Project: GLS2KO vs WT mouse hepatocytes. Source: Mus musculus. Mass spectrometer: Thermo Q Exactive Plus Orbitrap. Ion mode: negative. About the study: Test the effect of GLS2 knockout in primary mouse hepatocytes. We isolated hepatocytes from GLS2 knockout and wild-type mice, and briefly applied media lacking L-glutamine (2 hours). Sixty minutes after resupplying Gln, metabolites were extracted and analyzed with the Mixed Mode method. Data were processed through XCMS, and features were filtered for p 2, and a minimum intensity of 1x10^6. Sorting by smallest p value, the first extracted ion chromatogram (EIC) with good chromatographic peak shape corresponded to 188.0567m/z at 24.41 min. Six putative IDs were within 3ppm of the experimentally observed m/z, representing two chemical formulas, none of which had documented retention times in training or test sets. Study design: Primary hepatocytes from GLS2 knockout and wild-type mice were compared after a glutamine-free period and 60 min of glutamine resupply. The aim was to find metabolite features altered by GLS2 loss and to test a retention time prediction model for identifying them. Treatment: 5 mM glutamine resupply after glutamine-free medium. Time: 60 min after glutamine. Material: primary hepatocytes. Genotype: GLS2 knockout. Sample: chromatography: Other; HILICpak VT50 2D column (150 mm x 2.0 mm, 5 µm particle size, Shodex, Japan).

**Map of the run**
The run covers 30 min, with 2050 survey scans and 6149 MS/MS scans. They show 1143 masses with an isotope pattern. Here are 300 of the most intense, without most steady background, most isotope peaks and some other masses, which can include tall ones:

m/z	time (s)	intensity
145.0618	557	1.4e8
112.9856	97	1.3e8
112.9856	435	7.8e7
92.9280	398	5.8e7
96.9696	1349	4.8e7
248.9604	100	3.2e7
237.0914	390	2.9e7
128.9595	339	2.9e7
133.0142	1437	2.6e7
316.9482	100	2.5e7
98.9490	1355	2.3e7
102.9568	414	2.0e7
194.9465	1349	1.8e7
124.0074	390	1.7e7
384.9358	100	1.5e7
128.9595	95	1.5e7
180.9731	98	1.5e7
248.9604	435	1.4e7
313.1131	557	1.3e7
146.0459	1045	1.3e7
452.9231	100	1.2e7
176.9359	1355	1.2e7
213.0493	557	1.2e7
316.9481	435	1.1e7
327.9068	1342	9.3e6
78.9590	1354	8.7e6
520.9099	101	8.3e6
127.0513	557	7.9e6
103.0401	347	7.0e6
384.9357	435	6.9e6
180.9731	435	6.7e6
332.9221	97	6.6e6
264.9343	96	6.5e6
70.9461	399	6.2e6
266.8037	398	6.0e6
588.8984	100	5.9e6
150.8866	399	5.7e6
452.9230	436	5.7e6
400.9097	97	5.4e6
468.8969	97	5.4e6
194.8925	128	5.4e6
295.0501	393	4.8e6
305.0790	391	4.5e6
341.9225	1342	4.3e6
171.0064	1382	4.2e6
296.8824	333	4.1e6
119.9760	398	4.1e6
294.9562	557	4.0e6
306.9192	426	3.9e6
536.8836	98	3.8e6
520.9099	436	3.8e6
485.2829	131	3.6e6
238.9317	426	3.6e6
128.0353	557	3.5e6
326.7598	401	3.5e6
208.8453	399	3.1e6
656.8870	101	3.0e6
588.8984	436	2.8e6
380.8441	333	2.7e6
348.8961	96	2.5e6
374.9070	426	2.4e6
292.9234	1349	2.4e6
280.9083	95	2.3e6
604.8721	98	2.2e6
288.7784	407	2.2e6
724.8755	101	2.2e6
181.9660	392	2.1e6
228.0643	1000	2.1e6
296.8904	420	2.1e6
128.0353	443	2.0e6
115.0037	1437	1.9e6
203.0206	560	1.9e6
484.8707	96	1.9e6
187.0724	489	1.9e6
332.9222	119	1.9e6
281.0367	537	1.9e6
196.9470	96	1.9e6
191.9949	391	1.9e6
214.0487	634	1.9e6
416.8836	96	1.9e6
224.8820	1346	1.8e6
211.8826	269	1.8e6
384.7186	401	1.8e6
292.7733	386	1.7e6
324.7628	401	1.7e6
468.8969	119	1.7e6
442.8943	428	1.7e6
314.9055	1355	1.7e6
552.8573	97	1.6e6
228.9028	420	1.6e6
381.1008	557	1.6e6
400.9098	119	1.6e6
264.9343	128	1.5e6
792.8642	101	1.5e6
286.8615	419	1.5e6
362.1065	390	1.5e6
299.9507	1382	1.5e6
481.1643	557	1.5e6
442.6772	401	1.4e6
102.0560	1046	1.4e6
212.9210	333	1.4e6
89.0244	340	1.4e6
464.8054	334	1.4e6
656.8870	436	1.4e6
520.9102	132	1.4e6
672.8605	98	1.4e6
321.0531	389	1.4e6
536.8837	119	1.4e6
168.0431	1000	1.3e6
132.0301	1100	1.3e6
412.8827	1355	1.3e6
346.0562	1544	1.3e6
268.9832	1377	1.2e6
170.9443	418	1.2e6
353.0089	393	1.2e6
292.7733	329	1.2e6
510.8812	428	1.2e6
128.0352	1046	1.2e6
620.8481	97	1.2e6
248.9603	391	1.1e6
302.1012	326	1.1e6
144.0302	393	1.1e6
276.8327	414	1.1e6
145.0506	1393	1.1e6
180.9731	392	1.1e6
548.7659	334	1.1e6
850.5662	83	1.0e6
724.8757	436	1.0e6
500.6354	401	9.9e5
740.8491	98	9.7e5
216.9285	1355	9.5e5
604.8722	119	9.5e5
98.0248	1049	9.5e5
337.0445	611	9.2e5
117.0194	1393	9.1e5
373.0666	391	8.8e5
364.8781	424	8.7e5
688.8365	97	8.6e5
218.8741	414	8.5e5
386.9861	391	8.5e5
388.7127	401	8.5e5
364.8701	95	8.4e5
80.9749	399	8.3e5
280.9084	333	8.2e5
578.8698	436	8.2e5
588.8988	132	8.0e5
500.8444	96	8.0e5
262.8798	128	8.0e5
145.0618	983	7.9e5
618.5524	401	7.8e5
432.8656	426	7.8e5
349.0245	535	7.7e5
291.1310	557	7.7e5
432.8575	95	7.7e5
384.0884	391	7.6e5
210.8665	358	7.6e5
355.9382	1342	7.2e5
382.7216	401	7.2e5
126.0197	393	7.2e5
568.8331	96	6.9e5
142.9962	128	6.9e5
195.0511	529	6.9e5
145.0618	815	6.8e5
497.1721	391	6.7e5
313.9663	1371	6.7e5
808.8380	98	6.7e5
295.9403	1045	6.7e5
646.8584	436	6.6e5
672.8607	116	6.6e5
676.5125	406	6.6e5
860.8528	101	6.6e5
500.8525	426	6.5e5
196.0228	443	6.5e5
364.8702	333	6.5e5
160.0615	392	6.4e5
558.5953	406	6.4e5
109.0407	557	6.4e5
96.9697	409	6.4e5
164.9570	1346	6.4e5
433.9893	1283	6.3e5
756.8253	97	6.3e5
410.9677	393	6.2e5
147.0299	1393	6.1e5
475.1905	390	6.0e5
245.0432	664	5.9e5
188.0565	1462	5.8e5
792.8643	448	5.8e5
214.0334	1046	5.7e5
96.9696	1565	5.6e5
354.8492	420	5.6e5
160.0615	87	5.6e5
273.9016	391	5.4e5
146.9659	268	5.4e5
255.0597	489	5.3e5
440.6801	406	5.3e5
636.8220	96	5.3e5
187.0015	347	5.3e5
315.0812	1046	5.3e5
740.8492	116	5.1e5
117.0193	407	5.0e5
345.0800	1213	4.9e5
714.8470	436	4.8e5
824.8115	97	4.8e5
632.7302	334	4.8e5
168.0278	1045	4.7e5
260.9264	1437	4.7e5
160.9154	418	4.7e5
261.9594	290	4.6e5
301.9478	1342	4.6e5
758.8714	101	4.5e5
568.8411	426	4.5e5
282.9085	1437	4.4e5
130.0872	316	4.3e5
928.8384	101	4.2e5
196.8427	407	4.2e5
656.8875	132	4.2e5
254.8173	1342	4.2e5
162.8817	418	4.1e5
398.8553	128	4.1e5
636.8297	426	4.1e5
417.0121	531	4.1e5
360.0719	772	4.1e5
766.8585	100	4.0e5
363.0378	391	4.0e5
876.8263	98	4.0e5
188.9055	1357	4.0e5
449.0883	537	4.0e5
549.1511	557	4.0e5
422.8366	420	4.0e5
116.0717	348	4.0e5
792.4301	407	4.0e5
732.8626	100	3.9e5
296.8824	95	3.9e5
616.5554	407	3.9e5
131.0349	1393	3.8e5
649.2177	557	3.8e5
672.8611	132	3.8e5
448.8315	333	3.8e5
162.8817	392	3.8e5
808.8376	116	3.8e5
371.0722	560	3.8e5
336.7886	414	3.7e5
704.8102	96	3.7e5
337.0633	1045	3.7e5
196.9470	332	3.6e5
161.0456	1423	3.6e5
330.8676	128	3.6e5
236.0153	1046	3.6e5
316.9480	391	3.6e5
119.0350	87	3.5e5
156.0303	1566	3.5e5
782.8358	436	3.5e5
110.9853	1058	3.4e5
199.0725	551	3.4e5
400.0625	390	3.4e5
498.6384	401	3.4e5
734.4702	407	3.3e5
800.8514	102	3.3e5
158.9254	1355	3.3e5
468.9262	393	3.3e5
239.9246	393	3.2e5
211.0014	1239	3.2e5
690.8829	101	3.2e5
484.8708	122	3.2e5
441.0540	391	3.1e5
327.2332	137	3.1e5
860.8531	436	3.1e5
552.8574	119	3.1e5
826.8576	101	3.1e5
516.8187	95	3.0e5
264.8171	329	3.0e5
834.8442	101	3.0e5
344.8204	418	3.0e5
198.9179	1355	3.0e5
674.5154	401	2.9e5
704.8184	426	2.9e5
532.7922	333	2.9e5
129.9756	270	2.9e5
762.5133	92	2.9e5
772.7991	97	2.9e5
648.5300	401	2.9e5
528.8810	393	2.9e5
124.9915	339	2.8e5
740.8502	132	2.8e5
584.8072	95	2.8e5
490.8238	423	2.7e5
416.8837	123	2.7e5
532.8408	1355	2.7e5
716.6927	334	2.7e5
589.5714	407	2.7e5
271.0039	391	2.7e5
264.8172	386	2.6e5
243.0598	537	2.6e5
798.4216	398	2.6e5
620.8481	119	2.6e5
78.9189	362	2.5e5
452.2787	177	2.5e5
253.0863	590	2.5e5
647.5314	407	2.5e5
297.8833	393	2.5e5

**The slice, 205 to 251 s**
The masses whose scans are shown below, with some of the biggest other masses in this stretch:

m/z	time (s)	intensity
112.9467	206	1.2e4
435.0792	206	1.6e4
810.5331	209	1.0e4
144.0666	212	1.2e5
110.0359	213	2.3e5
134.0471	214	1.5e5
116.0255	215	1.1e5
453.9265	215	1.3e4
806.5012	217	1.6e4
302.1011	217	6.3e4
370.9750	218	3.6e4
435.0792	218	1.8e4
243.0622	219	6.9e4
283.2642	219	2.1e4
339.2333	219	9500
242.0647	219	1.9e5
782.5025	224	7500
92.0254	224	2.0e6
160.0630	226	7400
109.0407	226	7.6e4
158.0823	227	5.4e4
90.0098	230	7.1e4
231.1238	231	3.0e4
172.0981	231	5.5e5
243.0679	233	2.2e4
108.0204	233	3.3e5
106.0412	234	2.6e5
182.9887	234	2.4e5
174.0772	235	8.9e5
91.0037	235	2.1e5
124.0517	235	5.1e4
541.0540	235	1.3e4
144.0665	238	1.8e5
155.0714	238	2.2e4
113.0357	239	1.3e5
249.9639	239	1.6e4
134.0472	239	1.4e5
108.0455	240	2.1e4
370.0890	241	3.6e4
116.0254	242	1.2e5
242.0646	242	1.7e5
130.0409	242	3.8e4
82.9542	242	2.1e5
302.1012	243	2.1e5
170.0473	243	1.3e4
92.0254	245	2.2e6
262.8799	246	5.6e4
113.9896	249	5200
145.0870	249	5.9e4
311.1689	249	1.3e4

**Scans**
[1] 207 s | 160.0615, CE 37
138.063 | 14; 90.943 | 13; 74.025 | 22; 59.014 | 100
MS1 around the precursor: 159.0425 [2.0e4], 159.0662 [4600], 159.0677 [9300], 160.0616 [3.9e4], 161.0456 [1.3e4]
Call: Ion formula C6H10NO4-; adduct and structure open.
Peak assignments: 59.014 C2H3O2-; 74.025 C2H4NO2- loss of C4H6O2

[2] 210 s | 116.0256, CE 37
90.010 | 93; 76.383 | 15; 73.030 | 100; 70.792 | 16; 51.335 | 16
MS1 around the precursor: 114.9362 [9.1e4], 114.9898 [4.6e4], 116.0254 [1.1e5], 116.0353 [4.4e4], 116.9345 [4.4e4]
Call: Ion formula C6H2N3-; adduct and structure open. This scan alone may not settle the call. Much of the strong signal is not assigned to this ion.

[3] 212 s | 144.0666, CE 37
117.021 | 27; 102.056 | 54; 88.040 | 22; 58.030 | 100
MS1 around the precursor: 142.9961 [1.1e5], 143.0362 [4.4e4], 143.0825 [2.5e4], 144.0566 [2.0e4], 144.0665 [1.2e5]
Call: Likely formula C6H11NO3 ([M-H]-, ion C6H10NO3-).
Peak assignments: 58.030 C2H4NO- loss of C4H6O2; 88.040 C3H6NO2- loss of C3H4O; 102.056 C4H8NO2- loss of C2H2O
Possible structures for C6H11NO3 [M-H]- (probability): 4-acetamidobutanoate, CC(=O)NCCCC(=O)O 0.31; 3-acetamidobutanoic acid, CC(=O)NC(C)CC(=O)O 0.12; 2-acetamidobutanoic acid, CCC(NC(C)=O)C(=O)O 0.06; something else 0.51

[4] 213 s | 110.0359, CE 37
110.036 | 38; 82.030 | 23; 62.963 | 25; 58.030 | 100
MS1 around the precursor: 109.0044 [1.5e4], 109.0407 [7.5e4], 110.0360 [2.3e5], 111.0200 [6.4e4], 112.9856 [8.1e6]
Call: Likely formula C4H5N3O ([M-H]-, ion C4H4N3O-).

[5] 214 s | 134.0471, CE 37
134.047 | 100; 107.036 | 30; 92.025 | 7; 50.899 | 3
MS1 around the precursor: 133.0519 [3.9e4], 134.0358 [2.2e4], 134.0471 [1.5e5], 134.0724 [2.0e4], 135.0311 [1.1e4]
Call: Ion formula C5H4N5-; adduct and structure open.
Peak assignments: 92.025 C4H2N3- loss of CH2N2; 107.036 C4H3N4- loss of HCN; 134.047 C5H4N5- precursor

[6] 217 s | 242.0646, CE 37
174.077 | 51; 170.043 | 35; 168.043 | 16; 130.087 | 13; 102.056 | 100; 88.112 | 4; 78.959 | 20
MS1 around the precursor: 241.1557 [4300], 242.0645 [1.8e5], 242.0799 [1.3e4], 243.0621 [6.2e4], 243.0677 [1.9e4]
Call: Unknown.

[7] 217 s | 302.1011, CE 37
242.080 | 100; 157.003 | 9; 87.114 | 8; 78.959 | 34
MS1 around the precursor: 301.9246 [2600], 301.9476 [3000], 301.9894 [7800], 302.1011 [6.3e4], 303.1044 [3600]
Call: Ion formula C9H21NO8P-; adduct and structure open.
Peak assignments: 78.959 O3P-; 242.080 C7H17NO6P- loss of C2H4O2

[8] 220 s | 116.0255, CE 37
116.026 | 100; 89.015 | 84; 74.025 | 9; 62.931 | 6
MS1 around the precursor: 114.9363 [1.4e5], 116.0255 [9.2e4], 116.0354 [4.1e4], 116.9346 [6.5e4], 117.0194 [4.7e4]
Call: Likely formula C6H3N3 ([M-H]-, ion C6H2N3-).
Possible structures for C6H3N3 [M-H]- (probability): prop-1-ene-1,1,3-tricarbonitrile, N#CCC=C(C#N)C#N 0.10; 1H-pyrrole-3,4-dicarbonitrile, N#Cc1c[nH]cc1C#N 0.04; 1H-pyrrole-2,3-dicarbonitrile, N#Cc1cc[nH]c1C#N 0.03; something else 0.83

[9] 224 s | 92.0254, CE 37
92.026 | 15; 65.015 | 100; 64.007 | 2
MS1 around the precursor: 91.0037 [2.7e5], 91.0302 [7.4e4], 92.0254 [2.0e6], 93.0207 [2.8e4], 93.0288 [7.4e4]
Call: Likely formula C4H3N3 ([M-H]-, ion C4H2N3-).
Peak assignments: 65.015 C3HN2- loss of HCN; 92.026 C4H2N3- precursor
Possible structures for C4H3N3 [M-H]- (probability): 2-(aminomethylidene)propanedinitrile, N#CC(C#N)=CN 0.29; 2-aminobut-2-enedinitrile, N#CC=C(N)C#N 0.05; 1H-pyrazole-4-carbonitrile, N#Cc1cn[nH]c1 0.04; something else 0.62

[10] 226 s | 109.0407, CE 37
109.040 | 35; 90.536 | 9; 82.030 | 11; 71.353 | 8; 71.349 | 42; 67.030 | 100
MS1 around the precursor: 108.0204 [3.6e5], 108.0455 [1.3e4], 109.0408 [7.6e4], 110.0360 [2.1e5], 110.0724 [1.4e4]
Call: Likely formula C5H6N2O ([M-H]-, ion C5H5N2O-).
Peak assignments: 67.030 C3H3N2- loss of C2H2O; 82.030 C4H4NO- loss of HCN; 109.040 C5H5N2O- precursor
Possible structures for C5H6N2O [M-H]- (probability): N-[(Z)-2-cyanoethenyl]acetamide, CC(=O)NC=CC#N 0.31; N-(1-cyanoethenyl)acetamide, C=C(C#N)NC(C)=O 0.12; 1-Acetylimidazole, CC(=O)n1ccnc1 0.04; something else 0.53

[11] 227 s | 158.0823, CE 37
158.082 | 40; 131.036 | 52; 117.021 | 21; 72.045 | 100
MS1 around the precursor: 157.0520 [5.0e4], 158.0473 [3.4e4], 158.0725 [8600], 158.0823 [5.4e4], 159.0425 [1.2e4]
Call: Likely formula C7H13NO3 ([M-H]-, ion C7H12NO3-).
Peak assignments: 72.045 C3H6NO- loss of C4H6O2; 158.082 C7H12NO3- precursor

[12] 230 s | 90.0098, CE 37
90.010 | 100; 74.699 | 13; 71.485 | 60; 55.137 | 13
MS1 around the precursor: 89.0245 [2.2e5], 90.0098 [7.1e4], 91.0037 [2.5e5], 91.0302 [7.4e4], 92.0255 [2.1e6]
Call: Ion formula C4N3-; adduct and structure open. Another ion of the same compound would help confirm this.

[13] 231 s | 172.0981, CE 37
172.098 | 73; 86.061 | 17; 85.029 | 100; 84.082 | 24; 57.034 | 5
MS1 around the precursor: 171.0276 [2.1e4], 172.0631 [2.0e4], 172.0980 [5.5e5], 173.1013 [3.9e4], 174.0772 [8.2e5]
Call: Likely formula C8H15NO3 ([M-H]-, ion C8H14NO3-).
Peak assignments: 57.034 C3H5O-; 84.082 C5H10N- loss of C3H4O3; 85.029 C4H5O2- loss of C4H9NO; 86.061 C4H8NO- loss of C4H6O2; 172.098 C8H14NO3- precursor
Possible structures for C8H15NO3 [M-H]- (probability): CC(C)(C(=O)O)N1CCOCC1 0.33; something else 0.67

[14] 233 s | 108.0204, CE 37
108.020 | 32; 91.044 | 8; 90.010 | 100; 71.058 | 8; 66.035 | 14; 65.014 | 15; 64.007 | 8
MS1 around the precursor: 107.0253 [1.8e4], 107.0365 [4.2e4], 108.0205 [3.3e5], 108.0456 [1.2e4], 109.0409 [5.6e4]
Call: Likely formula C4H3N3O ([M-H]-, ion C4H2N3O-).
Peak assignments: 65.014 C3HN2- loss of HNCO; 90.010 C4N3- loss of H2O; 108.020 C4H2N3O- precursor
Possible structures for C4H3N3O [M-H]- (probability): 2-[amino(hydroxy)methylidene]propanedinitrile, N#CC(C#N)=C(N)O 0.20; N#CCC(C#N)=NO (in silico) 0.11; 2-[(hydroxyamino)methylidene]propanedinitrile, N#CC(C#N)=CNO 0.07; something else 0.62

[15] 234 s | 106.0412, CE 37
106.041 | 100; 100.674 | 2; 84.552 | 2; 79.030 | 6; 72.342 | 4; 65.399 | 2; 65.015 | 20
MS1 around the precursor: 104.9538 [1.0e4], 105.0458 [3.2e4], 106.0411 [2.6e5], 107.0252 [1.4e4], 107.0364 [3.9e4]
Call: Likely formula C5H5N3 ([M-H]-, ion C5H4N3-).
Peak assignments: 65.015 C3HN2- loss of C2H3N; 79.030 C4H3N2- loss of HCN; 106.041 C5H4N3- precursor

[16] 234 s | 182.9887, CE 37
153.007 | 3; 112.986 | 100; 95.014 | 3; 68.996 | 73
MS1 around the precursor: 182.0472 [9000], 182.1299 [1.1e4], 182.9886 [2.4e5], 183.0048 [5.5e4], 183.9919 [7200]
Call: Ion formula C3HF6O2-; adduct and structure open.
Peak assignments: 68.996 CF3-; 112.986 C2F3O2- loss of CHF3

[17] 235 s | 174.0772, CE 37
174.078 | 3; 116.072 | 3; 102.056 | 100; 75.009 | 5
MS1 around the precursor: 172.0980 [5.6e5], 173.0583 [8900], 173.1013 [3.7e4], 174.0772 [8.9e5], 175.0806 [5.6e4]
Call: Likely formula C7H13NO4 ([M-H]-, ion C7H12NO4-). Class: Carboxylic acids and derivatives.
Peak assignments: 75.009 C2H3O3- loss of C5H9NO; 102.056 C4H8NO2- loss of C3H4O2; 174.078 C7H12NO4- precursor

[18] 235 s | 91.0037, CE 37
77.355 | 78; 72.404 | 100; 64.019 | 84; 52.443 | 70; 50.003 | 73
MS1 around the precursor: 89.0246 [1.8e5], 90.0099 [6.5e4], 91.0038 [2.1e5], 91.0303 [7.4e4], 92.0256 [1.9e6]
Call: Best ion formula, uncertain: C2H3O4-.

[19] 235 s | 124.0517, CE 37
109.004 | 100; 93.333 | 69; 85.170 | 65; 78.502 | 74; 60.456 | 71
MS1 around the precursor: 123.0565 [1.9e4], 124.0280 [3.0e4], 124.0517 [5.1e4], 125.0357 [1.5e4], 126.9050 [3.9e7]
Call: Ion formula C5H6N3O-; adduct and structure open. Another ion of the same compound would help confirm this. Much of the strong signal is not assigned to this ion.

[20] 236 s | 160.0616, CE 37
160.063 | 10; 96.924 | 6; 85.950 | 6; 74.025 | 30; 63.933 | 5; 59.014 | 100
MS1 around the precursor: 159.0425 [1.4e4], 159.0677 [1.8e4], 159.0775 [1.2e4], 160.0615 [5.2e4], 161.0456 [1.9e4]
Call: Ion formula C6H10NO4-; adduct and structure open.
Peak assignments: 59.014 C2H3O2-; 74.025 C2H4NO2- loss of C4H6O2; 160.063 C6H10NO4- precursor

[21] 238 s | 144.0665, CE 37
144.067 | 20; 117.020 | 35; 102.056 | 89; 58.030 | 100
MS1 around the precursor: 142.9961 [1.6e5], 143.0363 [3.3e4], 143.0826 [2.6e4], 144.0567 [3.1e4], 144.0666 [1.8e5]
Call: Likely formula C6H11NO3 ([M-H]-, ion C6H10NO3-). Class: Carboxylic acids and derivatives.
Peak assignments: 58.030 C2H4NO- loss of C4H6O2; 102.056 C4H8NO2- loss of C2H2O; 144.067 C6H10NO3- precursor
Possible structures for C6H11NO3 [M-H]- (probability): 4-acetamidobutanoate, CC(=O)NCCCC(=O)O 0.31; 3-acetamidobutanoic acid, CC(=O)NC(C)CC(=O)O 0.12; 2-acetamidobutanoic acid, CCC(NC(C)=O)C(=O)O 0.06; something else 0.51

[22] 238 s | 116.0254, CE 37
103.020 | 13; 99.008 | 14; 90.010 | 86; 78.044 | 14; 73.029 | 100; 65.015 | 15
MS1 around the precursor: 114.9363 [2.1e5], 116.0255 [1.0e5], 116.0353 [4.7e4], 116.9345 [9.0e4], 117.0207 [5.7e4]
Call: Best ion formula, uncertain: C6H2N3-. Much of the strong signal is not assigned to this ion.

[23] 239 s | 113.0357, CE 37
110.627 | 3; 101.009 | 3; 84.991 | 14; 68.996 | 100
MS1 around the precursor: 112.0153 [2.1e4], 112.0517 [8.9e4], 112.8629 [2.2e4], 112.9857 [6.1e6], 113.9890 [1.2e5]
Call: Best ion formula, uncertain: C4H5N2O2-. Much of the strong signal is not assigned to this ion. The spectrum may be mixed.

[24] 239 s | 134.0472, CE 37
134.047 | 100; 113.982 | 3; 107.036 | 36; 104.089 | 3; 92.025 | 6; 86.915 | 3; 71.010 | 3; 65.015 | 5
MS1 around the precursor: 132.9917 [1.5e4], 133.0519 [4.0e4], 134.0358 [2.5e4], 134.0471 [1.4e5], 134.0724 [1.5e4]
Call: Ion formula C5H4N5-; adduct and structure open.
Peak assignments: 65.015 C3HN2- loss of C2H3N3; 92.025 C4H2N3- loss of CH2N2; 107.036 C4H3N4- loss of HCN; 134.047 C5H4N5- precursor

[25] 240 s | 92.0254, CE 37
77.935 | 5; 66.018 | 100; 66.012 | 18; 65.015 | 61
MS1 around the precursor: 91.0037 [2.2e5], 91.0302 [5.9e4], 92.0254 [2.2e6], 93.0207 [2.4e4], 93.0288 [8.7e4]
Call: Likely formula C4H3N3 ([M-H]-, ion C4H2N3-). Much of the strong signal is not assigned to this ion.

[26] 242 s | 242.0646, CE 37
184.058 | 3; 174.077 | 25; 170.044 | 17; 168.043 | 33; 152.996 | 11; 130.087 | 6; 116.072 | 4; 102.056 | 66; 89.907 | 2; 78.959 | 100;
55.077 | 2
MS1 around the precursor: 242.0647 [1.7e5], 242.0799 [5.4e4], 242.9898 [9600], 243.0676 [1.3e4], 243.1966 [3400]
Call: No confident match or formula.

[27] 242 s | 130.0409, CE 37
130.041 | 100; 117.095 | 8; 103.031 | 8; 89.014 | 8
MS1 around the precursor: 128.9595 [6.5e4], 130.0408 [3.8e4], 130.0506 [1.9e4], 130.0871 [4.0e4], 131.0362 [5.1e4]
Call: Likely formula C7H5N3 ([M-H]-, ion C7H4N3-).
Possible structures for C7H5N3 [M-H]- (probability): 3-(5-methyl-1H-imidazol-4-yl)prop-2-ynenitrile, Cc1[nH]cnc1C#CC#N 0.12; 4-methyl-1H-pyrrole-2,3-dicarbonitrile, Cc1c[nH]c(C#N)c1C#N 0.06; but-1-ene-1,1,2-tricarbonitrile, CCC(C#N)=C(C#N)C#N 0.05; something else 0.77

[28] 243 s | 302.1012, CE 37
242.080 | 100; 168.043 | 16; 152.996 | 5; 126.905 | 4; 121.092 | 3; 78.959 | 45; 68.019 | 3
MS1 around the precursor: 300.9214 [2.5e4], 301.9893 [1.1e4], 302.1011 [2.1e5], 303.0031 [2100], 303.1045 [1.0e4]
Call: Ion formula C9H21NO8P-; adduct and structure open. Class: Organic phosphoric acids and derivatives.
Peak assignments: 78.959 O3P-; 152.996 C3H6O5P-; 168.043 C4H11NO4P-; 242.080 C7H17NO6P- loss of C2H4O2
Possible structures (probability): Glycero-3-phosphocholine, C[N+](C)(C)CCOP(=O)([O-])OCC(O)CO as [M+HCOO]- 0.28; CN(C)CCOP(=O)(O)OCC(O)CO as [M+CH3COO]- 0.09; beta-glycerylphosphocholine, C[N+](C)(C)CCOP(=O)([O-])OC(CO)CO as [M+HCOO]- 0.05; something else 0.58

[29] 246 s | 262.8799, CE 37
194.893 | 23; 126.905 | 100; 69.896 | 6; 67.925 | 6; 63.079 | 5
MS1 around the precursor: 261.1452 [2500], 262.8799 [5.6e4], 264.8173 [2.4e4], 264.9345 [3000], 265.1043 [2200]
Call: Reads as inorganic or metal-containing ion.

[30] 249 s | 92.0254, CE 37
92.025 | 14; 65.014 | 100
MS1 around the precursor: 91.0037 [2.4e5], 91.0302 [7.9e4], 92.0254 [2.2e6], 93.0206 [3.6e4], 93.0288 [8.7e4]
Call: Likely formula C4H3N3 ([M-H]-, ion C4H2N3-). Class: Organonitrogen compounds.
Peak assignments: 65.014 C3HN2- loss of HCN; 92.025 C4H2N3- precursor
Possible structures for C4H3N3 [M-H]- (probability): 2-(aminomethylidene)propanedinitrile, N#CC(C#N)=CN 0.29; 2-aminobut-2-enedinitrile, N#CC=C(N)C#N 0.05; 1H-pyrazole-4-carbonitrile, N#Cc1cn[nH]c1 0.04; something else 0.62

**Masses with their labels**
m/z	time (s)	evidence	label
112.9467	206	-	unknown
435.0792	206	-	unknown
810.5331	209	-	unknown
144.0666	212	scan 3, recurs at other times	probably C6H11NO3 [M-H]- (perhaps background, or a peak's tail)
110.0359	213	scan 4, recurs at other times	probably C4H5N3O [M-H]- (perhaps background, or a peak's tail)
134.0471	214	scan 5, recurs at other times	C5H4N5- (perhaps background, or a peak's tail)
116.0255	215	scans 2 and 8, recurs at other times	probably C6H3N3 [M-H]- (perhaps background, or a peak's tail)
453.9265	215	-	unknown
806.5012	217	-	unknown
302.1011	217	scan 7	C9H21NO8P-
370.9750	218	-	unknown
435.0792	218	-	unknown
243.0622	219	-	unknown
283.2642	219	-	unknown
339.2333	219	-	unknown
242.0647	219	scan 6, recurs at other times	unknown (perhaps background, or a peak's tail)
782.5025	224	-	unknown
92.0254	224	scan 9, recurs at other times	probably C4H3N3 [M-H]- (perhaps background, or a peak's tail)
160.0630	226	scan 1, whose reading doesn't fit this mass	unknown
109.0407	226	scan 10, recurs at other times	probably C5H6N2O [M-H]- (perhaps background, or a peak's tail)
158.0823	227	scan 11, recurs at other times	probably C7H13NO3 [M-H]- (perhaps background, or a peak's tail)
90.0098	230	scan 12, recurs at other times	probably C4N3- (perhaps background, or a peak's tail)
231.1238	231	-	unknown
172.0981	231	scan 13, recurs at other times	probably C8H15NO3 [M-H]- (perhaps background, or a peak's tail)
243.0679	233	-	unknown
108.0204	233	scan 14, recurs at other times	probably C4H3N3O [M-H]- (perhaps background, or a peak's tail)
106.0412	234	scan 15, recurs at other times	probably C5H5N3 [M-H]- (perhaps background, or a peak's tail)
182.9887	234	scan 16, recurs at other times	C3HF6O2- (perhaps background, or a peak's tail)
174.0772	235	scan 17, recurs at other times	probably C7H13NO4 [M-H]- (perhaps background, or a peak's tail)
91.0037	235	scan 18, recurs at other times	tentatively C2H3O4- (perhaps background, or a peak's tail)
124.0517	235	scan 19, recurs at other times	probably C5H6N3O- (the spectrum may be mixed) (perhaps background, or a peak's tail)
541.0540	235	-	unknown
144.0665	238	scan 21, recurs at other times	probably C6H11NO3 [M-H]- (perhaps background, or a peak's tail)
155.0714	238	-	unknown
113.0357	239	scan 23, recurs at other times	tentatively C4H5N2O2- (the spectrum may be mixed) (perhaps background, or a peak's tail)
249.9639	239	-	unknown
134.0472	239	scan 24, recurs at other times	C5H4N5- (perhaps background, or a peak's tail)
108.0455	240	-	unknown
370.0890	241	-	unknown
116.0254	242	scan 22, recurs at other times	tentatively C6H2N3- (the spectrum may be mixed) (perhaps background, or a peak's tail)
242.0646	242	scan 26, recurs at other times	unknown (perhaps background, or a peak's tail)
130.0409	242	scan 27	probably C7H5N3 [M-H]-
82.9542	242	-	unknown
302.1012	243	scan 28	C9H21NO8P-
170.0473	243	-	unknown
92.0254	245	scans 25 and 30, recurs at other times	probably C4H3N3 [M-H]- (the spectrum may be mixed) (perhaps background, or a peak's tail)
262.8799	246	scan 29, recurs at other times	probably an inorganic or metal-containing ion (perhaps background, or a peak's tail)
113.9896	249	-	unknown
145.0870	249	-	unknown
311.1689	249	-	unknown